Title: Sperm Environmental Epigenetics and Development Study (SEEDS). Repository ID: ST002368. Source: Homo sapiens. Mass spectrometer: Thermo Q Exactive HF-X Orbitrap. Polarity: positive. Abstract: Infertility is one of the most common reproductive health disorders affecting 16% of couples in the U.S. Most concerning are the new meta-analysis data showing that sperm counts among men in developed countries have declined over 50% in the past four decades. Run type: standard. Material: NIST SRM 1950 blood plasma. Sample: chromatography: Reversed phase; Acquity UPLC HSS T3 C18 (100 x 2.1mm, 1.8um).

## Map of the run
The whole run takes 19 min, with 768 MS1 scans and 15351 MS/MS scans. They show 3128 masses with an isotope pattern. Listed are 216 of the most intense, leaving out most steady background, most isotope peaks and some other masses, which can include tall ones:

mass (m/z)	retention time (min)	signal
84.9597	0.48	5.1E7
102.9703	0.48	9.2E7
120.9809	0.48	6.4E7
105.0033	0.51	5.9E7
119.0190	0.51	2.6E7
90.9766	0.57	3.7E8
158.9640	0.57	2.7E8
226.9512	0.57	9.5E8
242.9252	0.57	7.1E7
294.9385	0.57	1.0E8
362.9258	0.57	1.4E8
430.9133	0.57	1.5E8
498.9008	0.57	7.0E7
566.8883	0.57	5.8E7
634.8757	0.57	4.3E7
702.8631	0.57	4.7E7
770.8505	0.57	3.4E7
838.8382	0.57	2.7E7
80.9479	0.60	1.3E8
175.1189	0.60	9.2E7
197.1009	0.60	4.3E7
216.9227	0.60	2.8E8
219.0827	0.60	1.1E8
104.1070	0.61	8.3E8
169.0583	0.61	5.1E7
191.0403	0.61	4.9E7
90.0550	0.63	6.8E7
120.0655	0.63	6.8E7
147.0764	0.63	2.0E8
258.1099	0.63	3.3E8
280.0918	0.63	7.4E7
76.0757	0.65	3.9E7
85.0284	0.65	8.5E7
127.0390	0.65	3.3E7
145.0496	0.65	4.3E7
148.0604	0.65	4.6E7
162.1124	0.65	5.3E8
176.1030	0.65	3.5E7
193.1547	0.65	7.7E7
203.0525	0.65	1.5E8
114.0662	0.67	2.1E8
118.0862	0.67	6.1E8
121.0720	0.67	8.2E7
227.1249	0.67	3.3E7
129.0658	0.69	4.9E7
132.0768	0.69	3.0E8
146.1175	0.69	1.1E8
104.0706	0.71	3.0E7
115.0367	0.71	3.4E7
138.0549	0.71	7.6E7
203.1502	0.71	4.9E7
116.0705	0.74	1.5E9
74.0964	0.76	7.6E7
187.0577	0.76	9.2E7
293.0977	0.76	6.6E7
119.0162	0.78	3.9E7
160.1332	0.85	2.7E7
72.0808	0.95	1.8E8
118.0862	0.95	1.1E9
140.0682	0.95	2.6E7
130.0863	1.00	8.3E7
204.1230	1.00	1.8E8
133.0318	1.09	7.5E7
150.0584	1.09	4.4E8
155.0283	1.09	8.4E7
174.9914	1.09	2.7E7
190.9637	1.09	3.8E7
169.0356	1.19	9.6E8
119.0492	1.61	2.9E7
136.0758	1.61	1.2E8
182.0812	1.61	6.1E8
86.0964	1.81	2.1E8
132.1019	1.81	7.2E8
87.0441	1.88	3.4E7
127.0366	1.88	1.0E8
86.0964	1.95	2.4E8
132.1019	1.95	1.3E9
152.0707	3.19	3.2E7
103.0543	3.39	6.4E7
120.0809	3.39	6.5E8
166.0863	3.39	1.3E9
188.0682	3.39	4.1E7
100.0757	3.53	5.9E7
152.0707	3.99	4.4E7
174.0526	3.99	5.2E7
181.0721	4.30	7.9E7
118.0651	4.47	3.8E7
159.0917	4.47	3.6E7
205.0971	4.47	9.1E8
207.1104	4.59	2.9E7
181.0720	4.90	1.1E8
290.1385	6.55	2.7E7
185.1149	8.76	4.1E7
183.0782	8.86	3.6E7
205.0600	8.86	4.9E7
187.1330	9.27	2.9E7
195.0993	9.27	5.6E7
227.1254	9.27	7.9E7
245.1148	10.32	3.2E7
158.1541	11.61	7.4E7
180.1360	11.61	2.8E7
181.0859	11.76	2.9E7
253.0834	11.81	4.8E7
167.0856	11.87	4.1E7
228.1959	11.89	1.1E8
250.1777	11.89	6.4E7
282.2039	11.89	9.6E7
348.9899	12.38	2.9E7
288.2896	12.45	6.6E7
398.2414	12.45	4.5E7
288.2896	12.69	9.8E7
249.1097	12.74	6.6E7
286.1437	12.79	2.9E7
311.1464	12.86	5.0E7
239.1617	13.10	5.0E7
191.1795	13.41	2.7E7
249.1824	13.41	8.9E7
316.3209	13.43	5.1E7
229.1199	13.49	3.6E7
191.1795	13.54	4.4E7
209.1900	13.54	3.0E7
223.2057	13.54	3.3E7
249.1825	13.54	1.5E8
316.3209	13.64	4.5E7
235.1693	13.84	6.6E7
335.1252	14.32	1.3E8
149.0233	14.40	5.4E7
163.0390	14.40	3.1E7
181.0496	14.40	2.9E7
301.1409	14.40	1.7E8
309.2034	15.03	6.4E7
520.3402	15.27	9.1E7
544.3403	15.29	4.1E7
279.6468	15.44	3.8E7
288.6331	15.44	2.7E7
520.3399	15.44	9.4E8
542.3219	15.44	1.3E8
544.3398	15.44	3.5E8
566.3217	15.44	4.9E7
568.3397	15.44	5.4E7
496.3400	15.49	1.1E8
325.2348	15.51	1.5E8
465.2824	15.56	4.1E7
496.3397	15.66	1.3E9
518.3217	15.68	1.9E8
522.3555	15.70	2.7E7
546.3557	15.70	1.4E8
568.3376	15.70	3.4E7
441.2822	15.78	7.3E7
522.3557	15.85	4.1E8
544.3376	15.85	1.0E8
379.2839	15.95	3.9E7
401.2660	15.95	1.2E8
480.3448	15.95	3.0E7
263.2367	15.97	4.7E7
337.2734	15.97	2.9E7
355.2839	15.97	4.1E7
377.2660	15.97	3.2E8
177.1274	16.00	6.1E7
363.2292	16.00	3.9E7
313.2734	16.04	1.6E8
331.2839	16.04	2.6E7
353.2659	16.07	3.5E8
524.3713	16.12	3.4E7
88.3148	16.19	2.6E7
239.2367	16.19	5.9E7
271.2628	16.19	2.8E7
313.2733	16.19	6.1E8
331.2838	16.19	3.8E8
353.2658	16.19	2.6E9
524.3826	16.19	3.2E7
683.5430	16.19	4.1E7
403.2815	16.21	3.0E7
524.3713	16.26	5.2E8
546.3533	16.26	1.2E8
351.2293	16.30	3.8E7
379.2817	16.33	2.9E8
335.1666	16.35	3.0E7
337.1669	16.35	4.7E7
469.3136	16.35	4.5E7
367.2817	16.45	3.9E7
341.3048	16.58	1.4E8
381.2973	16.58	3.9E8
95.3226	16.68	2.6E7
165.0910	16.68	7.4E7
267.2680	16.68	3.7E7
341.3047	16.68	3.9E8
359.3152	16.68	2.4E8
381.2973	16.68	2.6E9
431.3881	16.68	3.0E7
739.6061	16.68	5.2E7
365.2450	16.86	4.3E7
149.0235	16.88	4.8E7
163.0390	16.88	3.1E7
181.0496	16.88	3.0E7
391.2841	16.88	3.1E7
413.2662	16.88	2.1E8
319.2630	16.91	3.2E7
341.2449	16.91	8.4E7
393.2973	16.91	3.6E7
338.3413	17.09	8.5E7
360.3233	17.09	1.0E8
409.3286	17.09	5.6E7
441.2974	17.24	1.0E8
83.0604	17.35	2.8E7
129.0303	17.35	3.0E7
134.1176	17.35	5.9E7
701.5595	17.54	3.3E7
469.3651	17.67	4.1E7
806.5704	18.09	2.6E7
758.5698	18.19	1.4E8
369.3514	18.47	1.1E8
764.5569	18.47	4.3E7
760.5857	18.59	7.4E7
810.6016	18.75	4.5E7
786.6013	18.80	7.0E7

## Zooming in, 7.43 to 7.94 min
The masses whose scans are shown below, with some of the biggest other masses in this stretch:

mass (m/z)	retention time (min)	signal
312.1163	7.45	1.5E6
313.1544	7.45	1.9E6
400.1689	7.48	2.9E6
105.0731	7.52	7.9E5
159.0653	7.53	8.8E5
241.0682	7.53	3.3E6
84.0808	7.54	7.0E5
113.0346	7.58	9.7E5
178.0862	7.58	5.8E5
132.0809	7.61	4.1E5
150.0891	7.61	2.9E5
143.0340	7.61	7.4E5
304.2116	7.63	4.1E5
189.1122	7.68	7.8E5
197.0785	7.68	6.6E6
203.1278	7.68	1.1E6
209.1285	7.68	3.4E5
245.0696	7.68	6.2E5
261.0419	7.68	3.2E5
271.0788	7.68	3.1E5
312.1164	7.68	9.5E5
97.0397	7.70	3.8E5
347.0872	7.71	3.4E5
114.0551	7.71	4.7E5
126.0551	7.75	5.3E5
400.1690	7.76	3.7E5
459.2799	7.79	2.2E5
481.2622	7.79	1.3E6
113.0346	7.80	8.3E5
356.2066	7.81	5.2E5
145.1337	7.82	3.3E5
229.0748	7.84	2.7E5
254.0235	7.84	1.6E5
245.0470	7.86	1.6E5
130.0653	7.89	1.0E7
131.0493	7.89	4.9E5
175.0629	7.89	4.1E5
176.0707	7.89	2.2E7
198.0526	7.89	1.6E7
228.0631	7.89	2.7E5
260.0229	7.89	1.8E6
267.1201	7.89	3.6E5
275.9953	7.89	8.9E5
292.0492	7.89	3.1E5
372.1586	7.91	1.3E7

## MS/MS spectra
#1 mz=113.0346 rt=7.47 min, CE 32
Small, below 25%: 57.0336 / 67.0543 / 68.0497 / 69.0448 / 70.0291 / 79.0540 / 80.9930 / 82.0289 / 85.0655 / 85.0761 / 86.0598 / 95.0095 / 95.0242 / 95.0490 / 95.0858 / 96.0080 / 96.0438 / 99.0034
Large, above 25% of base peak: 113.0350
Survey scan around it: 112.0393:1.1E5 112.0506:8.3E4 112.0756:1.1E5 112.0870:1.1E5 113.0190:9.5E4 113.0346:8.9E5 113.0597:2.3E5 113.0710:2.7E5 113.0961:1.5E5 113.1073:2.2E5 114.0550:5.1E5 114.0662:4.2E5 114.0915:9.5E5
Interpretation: [M+H]+ of C4H4N2O2; probably Uracil, O=c1cc[nH]c(=O)[nH]1 or a near isomer. The spectrum may be mixed.
Peak assignments:
  113.0350 = C4H5N2O2+ precursor
  96.0080 = C4H2NO2+ (NH3 lost)
  95.0242 = C4H3N2O+ (H2O lost)
  70.0291 = C3H4NO+ (HNCO lost)
  69.0448 = C3H5N2+ (CO2 lost)
  57.0336 = C3H5O+ (CN2O lost)
Candidates for C4H4N2O2 [M+H]+, with the chance of each:
  Uracil, O=c1cc[nH]c(=O)[nH]1: 39%
  none of these: 61%

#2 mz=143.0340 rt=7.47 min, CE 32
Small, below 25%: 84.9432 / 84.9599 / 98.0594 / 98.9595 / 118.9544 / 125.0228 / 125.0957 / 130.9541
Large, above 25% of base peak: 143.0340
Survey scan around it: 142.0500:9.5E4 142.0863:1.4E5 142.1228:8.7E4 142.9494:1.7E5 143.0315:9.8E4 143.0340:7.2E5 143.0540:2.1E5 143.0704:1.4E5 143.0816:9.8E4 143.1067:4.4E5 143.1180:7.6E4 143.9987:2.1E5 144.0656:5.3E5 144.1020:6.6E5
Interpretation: Ion formula probably C6H7O4+. The spectrum may be mixed.

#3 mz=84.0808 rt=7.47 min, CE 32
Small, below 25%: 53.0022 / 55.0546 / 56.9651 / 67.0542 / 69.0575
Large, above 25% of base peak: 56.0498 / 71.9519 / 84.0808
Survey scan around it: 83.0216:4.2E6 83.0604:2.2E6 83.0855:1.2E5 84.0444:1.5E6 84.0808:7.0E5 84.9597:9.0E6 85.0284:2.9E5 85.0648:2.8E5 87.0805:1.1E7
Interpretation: The ion is C5H10N+. The spectrum may be mixed.

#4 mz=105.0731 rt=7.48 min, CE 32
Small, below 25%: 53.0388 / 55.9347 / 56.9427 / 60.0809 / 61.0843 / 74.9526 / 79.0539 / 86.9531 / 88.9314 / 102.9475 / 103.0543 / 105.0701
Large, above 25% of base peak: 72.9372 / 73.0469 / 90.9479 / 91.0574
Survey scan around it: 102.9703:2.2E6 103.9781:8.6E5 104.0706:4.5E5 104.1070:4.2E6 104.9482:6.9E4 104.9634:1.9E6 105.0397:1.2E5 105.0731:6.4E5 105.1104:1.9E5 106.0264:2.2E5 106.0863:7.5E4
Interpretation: Losses from the precursor: CH4O to 73.0469. The spectrum may be mixed.

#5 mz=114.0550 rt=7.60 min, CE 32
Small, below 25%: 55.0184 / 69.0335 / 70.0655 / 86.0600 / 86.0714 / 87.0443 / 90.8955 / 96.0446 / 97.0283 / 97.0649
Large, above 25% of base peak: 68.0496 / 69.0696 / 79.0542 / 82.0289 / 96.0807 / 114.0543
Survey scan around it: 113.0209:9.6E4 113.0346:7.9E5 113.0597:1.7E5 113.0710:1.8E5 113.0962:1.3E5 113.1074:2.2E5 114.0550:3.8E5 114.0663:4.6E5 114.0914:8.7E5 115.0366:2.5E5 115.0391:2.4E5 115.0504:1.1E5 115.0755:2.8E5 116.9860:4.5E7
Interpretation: C5H8NO2+; most likely C5H7NO2 as [M+H]+. No structure assigned.
Peak assignments:
  114.0543 = C5H8NO2+ precursor
  97.0283 = C5H5O2+ (NH3 lost)
  96.0446 = C5H6NO+ (H2O lost)
  87.0443 = C4H7O2+ (HCN lost)
  86.0600 = C4H8NO+ (CO lost)
  82.0289 = C4H4NO+ (CH4O lost)
  70.0655 = C4H8N+ (CO2 lost)
  69.0335 = C4H5O+ (CH3NO lost)
  68.0496 = C4H6N+ (CH2O2 lost)
  55.0184 = C3H3O+ (C2H5NO lost)
Candidates for C5H7NO2 [M+H]+, with the chance of each:
  N-Methylsuccinimide, CN1C(=O)CCC1=O: 12%
  none of these: 88%

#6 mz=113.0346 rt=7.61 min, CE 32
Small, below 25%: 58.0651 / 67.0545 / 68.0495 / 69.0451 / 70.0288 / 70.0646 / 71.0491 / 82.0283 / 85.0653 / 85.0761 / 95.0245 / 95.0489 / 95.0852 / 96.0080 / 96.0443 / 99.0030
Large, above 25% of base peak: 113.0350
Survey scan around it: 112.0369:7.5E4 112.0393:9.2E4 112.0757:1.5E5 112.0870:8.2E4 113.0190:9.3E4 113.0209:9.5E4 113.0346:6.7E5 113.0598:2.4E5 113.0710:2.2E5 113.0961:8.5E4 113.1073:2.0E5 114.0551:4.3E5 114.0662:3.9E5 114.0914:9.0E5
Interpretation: C4H5N2O2+; most likely C4H4N2O2 as [M+H]+. No structure assigned. Likely class: Diazines.
Peak assignments:
  113.0350 = C4H5N2O2+ precursor
  96.0080 = C4H2NO2+ (NH3 lost)
  95.0245 = C4H3N2O+ (H2O lost)
  70.0288 = C3H4NO+ (HNCO lost)
  69.0451 = C3H5N2+ (CO2 lost)
Candidates for C4H4N2O2 [M+H]+, with the chance of each:
  Uracil, O=c1cc[nH]c(=O)[nH]1: 48%
  none of these: 52%

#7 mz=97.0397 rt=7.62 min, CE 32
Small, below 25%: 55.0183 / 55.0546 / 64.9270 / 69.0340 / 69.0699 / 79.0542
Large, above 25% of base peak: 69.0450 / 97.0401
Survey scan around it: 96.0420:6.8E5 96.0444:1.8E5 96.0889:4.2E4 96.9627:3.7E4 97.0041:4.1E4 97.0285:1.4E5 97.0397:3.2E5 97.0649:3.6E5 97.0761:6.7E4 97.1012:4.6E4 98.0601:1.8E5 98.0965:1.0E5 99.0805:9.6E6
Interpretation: C4H5N2O+; most likely C4H4N2O as [M+H]+. No structure assigned.
Peak assignments:
  97.0401 = C4H5N2O+ precursor
  69.0450 = C3H5N2+ (CO lost)
  55.0183 = C3H3O+ (CH2N2 lost)
Candidates for C4H4N2O [M+H]+, with the chance of each:
  1H-imidazole-5-carbaldehyde, O=Cc1cnc[nH]1: 46%
  none of these: 54%

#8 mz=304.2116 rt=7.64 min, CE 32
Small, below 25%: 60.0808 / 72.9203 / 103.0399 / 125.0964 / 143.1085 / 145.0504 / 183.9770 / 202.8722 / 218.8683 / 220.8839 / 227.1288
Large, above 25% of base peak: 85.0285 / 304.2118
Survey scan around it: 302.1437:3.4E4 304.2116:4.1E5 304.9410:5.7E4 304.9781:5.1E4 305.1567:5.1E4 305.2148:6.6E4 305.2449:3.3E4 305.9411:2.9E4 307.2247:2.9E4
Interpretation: Fragments are those of a acylcarnitine. Mass fits CAR 8:0;O, C15H29NO5, as [M+H]+.
Peak assignments:
  304.2118 = C15H30NO5+ precursor
  227.1288 = C12H19O4+
  145.0504 = C6H9O4+
  125.0964 = C8H13O+
  103.0399 = C4H7O3+
  85.0285 = C4H5O2+
  60.0808 = C3H10N+

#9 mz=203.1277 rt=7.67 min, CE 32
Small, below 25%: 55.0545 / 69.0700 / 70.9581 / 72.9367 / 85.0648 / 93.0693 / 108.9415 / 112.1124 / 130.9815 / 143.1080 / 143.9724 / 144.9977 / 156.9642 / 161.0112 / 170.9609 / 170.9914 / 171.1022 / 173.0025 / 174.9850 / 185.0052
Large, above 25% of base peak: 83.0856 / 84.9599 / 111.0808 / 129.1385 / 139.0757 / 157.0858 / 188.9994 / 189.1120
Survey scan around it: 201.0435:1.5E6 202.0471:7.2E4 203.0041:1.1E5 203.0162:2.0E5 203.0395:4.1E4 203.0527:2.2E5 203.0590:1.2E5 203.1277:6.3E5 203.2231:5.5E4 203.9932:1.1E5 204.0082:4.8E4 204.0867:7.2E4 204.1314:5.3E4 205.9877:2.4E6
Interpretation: C10H19O4+; most likely C10H18O4 as [M+H]+. No structure assigned.
Peak assignments:
  189.1120 = C9H17O4+ (CH2 lost)
  171.1022 = C9H15O3+ (CH4O lost)
  157.0858 = C8H13O3+ (C2H6O lost)
  139.0757 = C8H11O2+
  111.0808 = C7H11O+ (C3H8O3 lost)
  93.0693 = C7H9+
  85.0648 = C5H9O+
  83.0856 = C6H11+
  69.0700 = C5H9+
  55.0545 = C4H7+

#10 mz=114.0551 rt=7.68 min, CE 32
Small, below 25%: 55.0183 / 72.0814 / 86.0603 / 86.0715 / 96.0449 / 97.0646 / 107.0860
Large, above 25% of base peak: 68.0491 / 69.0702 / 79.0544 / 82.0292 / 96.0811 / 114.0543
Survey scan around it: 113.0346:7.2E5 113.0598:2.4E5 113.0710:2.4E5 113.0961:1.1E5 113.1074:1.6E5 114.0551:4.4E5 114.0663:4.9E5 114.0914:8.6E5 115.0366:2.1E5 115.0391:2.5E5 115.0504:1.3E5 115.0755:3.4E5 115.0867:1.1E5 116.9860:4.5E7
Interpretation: C5H8NO2+; most likely C5H7NO2 as [M+H]+. No structure assigned.
Peak assignments:
  114.0543 = C5H8NO2+ precursor
  96.0449 = C5H6NO+ (H2O lost)
  86.0603 = C4H8NO+ (CO lost)
  82.0292 = C4H4NO+ (CH4O lost)
  68.0491 = C4H6N+ (CH2O2 lost)
  55.0183 = C3H3O+ (C2H5NO lost)
Candidates for C5H7NO2 [M+H]+, with the chance of each:
  N-Methylsuccinimide, CN1C(=O)CCC1=O: 12%
  none of these: 88%

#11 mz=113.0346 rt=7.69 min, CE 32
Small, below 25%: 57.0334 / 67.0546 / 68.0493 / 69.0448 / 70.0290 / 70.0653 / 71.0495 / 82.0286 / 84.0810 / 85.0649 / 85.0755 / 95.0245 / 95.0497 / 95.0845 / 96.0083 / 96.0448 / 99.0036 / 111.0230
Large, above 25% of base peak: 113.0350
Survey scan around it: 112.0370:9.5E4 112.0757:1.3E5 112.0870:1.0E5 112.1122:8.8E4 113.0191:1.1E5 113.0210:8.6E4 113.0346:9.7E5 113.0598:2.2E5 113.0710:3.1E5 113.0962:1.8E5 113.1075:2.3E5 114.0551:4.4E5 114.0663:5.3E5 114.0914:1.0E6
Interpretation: C4H5N2O2+; most likely C4H4N2O2 as [M+H]+. No structure assigned.
Peak assignments:
  113.0350 = C4H5N2O2+ precursor
  96.0083 = C4H2NO2+ (NH3 lost)
  95.0245 = C4H3N2O+ (H2O lost)
  70.0290 = C3H4NO+ (HNCO lost)
  69.0448 = C3H5N2+ (CO2 lost)
  57.0334 = C3H5O+ (CN2O lost)
Candidates for C4H4N2O2 [M+H]+, with the chance of each:
  Uracil, O=c1cc[nH]c(=O)[nH]1: 48%
  none of these: 52%

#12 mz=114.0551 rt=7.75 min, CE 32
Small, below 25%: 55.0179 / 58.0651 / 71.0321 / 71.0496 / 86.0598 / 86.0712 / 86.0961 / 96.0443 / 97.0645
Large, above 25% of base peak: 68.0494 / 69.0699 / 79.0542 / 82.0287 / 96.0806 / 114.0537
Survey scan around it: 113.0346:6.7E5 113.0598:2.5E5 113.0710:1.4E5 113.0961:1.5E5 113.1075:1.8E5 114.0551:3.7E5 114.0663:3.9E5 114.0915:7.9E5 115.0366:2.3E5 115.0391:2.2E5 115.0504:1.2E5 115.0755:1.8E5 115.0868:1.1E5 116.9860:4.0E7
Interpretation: C5H8NO2+; most likely C5H7NO2 as [M+H]+. No structure assigned.
Peak assignments:
  114.0537 = C5H8NO2+ precursor
  96.0443 = C5H6NO+ (H2O lost)
  86.0598 = C4H8NO+ (CO lost)
  82.0287 = C4H4NO+ (CH4O lost)
  71.0496 = C4H7O+ (HNCO lost)
  68.0494 = C4H6N+ (CH2O2 lost)
  58.0651 = C3H8N+ (C2O2 lost)
  55.0179 = C3H3O+ (C2H5NO lost)
Candidates for C5H7NO2 [M+H]+, with the chance of each:
  N-Methylsuccinimide, CN1C(=O)CCC1=O: 12%
  none of these: 88%

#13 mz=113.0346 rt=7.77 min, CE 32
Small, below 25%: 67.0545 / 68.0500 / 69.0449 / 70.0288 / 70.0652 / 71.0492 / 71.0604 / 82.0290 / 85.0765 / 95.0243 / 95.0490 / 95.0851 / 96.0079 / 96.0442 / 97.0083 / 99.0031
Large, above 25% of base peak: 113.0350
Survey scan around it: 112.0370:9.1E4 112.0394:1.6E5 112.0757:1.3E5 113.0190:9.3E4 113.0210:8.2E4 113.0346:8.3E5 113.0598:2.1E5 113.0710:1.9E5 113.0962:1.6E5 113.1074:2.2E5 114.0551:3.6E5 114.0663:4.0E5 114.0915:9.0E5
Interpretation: C4H5N2O2+; most likely C4H4N2O2 as [M+H]+. No structure assigned.
Peak assignments:
  113.0350 = C4H5N2O2+ precursor
  96.0079 = C4H2NO2+ (NH3 lost)
  95.0243 = C4H3N2O+ (H2O lost)
  70.0288 = C3H4NO+ (HNCO lost)
  69.0449 = C3H5N2+ (CO2 lost)
Candidates for C4H4N2O2 [M+H]+, with the chance of each:
  Uracil, O=c1cc[nH]c(=O)[nH]1: 48%
  none of these: 52%

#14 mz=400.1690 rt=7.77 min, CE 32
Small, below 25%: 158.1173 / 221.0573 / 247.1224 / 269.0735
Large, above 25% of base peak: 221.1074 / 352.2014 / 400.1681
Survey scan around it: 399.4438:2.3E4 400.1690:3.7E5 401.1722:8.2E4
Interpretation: [M+H]+ of Quetiapine Sulfoxide (C21H25N3O3S); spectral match. C(O)COCCN1CCN(C2=Nc3ccccc3[S+]([O-])c3ccccc32)CC1.
Peak assignments:
  400.1681 = C21H26N3O3S+ precursor
  352.2014 = C21H26N3O2+ (OS lost)
  269.0735 = C15H13N2OS+
  247.1224 = C17H15N2+
  221.1074 = C15H13N2+
  158.1173 = C8H16NO2+

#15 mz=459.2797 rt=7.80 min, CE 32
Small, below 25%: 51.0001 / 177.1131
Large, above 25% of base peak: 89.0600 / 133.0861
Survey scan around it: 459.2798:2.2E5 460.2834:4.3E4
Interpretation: decaethylene glycol, OCCOCCOCCOCCOCCOCCOCCOCCOCCOCCO; C20H42O11, [M+H]+. No standard was run.
Peak assignments:
  177.1131 = C8H17O4+ (piece *CCOCCOCCOCCO)
  133.0861 = C6H13O3+ (piece *CCOCCOCCO)
  89.0600 = C4H9O2+ (piece *CCOCCO)
Candidates for C20H42O11 [M+H]+, with the chance of each:
  decaethylene glycol, OCCOCCOCCOCCOCCOCCOCCOCCOCCOCCO: 91%
  none of these: 9%

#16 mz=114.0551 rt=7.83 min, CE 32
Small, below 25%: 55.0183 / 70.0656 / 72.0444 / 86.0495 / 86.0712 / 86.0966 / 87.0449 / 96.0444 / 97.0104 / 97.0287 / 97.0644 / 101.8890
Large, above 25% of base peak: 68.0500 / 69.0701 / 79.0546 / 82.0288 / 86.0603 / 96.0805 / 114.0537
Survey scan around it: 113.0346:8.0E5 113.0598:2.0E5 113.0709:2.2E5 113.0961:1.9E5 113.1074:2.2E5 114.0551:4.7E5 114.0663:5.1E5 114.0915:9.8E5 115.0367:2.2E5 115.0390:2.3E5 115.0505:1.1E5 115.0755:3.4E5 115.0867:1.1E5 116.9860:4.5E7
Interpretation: C5H8NO2+; most likely C5H7NO2 as [M+H]+. No structure assigned.
Peak assignments:
  114.0537 = C5H8NO2+ precursor
  97.0287 = C5H5O2+ (NH3 lost)
  96.0444 = C5H6NO+ (H2O lost)
  87.0449 = C4H7O2+ (HCN lost)
  86.0603 = C4H8NO+ (CO lost)
  82.0288 = C4H4NO+ (CH4O lost)
  72.0444 = C3H6NO+ (C2H2O lost)
  70.0656 = C4H8N+ (CO2 lost)
  68.0500 = C4H6N+ (CH2O2 lost)
  55.0183 = C3H3O+ (C2H5NO lost)
Candidates for C5H7NO2 [M+H]+, with the chance of each:
  N-Methylsuccinimide, CN1C(=O)CCC1=O: 12%
  none of these: 88%

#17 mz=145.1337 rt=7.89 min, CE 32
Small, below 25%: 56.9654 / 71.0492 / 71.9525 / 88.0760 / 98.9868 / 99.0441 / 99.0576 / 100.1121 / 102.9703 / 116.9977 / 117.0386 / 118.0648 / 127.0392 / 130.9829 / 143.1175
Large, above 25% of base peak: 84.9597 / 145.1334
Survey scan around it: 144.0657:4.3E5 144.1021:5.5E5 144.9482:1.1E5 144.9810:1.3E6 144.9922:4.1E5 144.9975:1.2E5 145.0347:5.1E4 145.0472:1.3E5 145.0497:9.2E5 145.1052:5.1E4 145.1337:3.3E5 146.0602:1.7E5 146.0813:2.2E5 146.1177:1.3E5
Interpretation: Ion formula probably C7H17N2O+. Much of the strong signal is not assigned to this ion. The spectrum may be mixed.

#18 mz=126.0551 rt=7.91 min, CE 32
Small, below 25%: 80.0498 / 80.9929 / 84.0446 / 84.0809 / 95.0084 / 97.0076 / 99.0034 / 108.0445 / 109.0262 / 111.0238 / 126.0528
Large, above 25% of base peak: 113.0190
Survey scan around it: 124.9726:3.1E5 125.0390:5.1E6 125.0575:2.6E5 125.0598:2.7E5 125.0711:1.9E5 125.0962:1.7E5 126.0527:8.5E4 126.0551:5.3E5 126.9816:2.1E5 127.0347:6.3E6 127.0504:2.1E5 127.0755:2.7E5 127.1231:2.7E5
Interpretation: Ion formula probably C6H8NO2+. Much of the strong signal is not assigned to this ion. The spectrum may be mixed.

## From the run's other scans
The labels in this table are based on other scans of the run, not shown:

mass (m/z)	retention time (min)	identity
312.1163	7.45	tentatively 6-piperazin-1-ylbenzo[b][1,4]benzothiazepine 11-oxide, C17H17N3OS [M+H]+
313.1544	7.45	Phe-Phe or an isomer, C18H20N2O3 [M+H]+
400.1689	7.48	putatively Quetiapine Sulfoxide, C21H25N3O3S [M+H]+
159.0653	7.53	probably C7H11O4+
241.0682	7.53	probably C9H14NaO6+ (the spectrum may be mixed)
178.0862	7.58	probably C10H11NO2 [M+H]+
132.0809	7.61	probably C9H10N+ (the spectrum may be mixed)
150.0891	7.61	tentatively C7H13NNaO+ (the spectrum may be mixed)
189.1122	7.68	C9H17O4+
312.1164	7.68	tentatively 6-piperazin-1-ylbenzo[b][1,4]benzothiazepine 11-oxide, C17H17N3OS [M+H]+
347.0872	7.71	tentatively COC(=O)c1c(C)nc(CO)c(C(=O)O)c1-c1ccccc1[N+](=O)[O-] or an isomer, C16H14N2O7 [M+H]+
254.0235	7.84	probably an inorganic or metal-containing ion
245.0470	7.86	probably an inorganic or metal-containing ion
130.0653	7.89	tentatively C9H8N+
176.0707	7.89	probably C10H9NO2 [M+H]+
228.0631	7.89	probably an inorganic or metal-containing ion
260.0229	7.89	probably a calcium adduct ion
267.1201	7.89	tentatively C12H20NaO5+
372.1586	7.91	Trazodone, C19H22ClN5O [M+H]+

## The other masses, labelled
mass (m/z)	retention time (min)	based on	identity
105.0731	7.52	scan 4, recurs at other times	not assigned (perhaps background, or a peak's tail)
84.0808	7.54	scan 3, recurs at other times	probably C5H10N+ (the spectrum may be mixed) (perhaps background, or a peak's tail)
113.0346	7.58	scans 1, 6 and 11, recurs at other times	likely Uracil or an isomer, C4H4N2O2 [M+H]+ (the spectrum may be mixed) (perhaps background, or a peak's tail)
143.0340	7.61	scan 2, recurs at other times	tentatively C6H7O4+ (the spectrum may be mixed) (perhaps background, or a peak's tail)
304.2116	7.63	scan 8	CAR 8:0;O, C15H29NO5 [M+H]+
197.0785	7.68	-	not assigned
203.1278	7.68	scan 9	probably C10H18O4 [M+H]+
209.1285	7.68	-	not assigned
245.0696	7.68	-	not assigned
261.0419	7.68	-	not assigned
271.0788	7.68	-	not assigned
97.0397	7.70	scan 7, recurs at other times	probably C4H4N2O [M+H]+ (perhaps background, or a peak's tail)
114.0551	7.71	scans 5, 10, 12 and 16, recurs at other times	probably C5H7NO2 [M+H]+ (perhaps background, or a peak's tail)
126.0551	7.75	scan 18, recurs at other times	tentatively C6H8NO2+ (the spectrum may be mixed) (perhaps background, or a peak's tail)
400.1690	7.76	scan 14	putatively Quetiapine Sulfoxide, C21H25N3O3S [M+H]+
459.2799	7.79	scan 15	decaethylene glycol, C20H42O11 [M+H]+, usually a lab contaminant
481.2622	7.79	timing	probably [M+Na]+ of the molecule that gives 459.2799 (decaethylene glycol), usually a lab contaminant
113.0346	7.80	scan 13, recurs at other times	probably C4H4N2O2 [M+H]+ (perhaps background, or a peak's tail)
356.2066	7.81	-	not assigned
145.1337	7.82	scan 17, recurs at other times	tentatively C7H17N2O+ (the spectrum may be mixed) (perhaps background, or a peak's tail)
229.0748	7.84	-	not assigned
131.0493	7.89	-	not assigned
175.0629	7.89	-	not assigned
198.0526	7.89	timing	probably [M+Na]+ of the molecule that gives 176.0707 (C10H9NO2)
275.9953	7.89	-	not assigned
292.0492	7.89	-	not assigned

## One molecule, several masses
- At 7.79 min, 2 masses probably come from one molecule, decaethylene glycol (C20H42O11), usually a lab contaminant: 459.2799 [M+H]+ and 481.2622 [M+Na]+.
- At 7.89 min, 2 masses probably come from one molecule, C10H9NO2: 176.0707 [M+H]+ and 198.0526 [M+Na]+.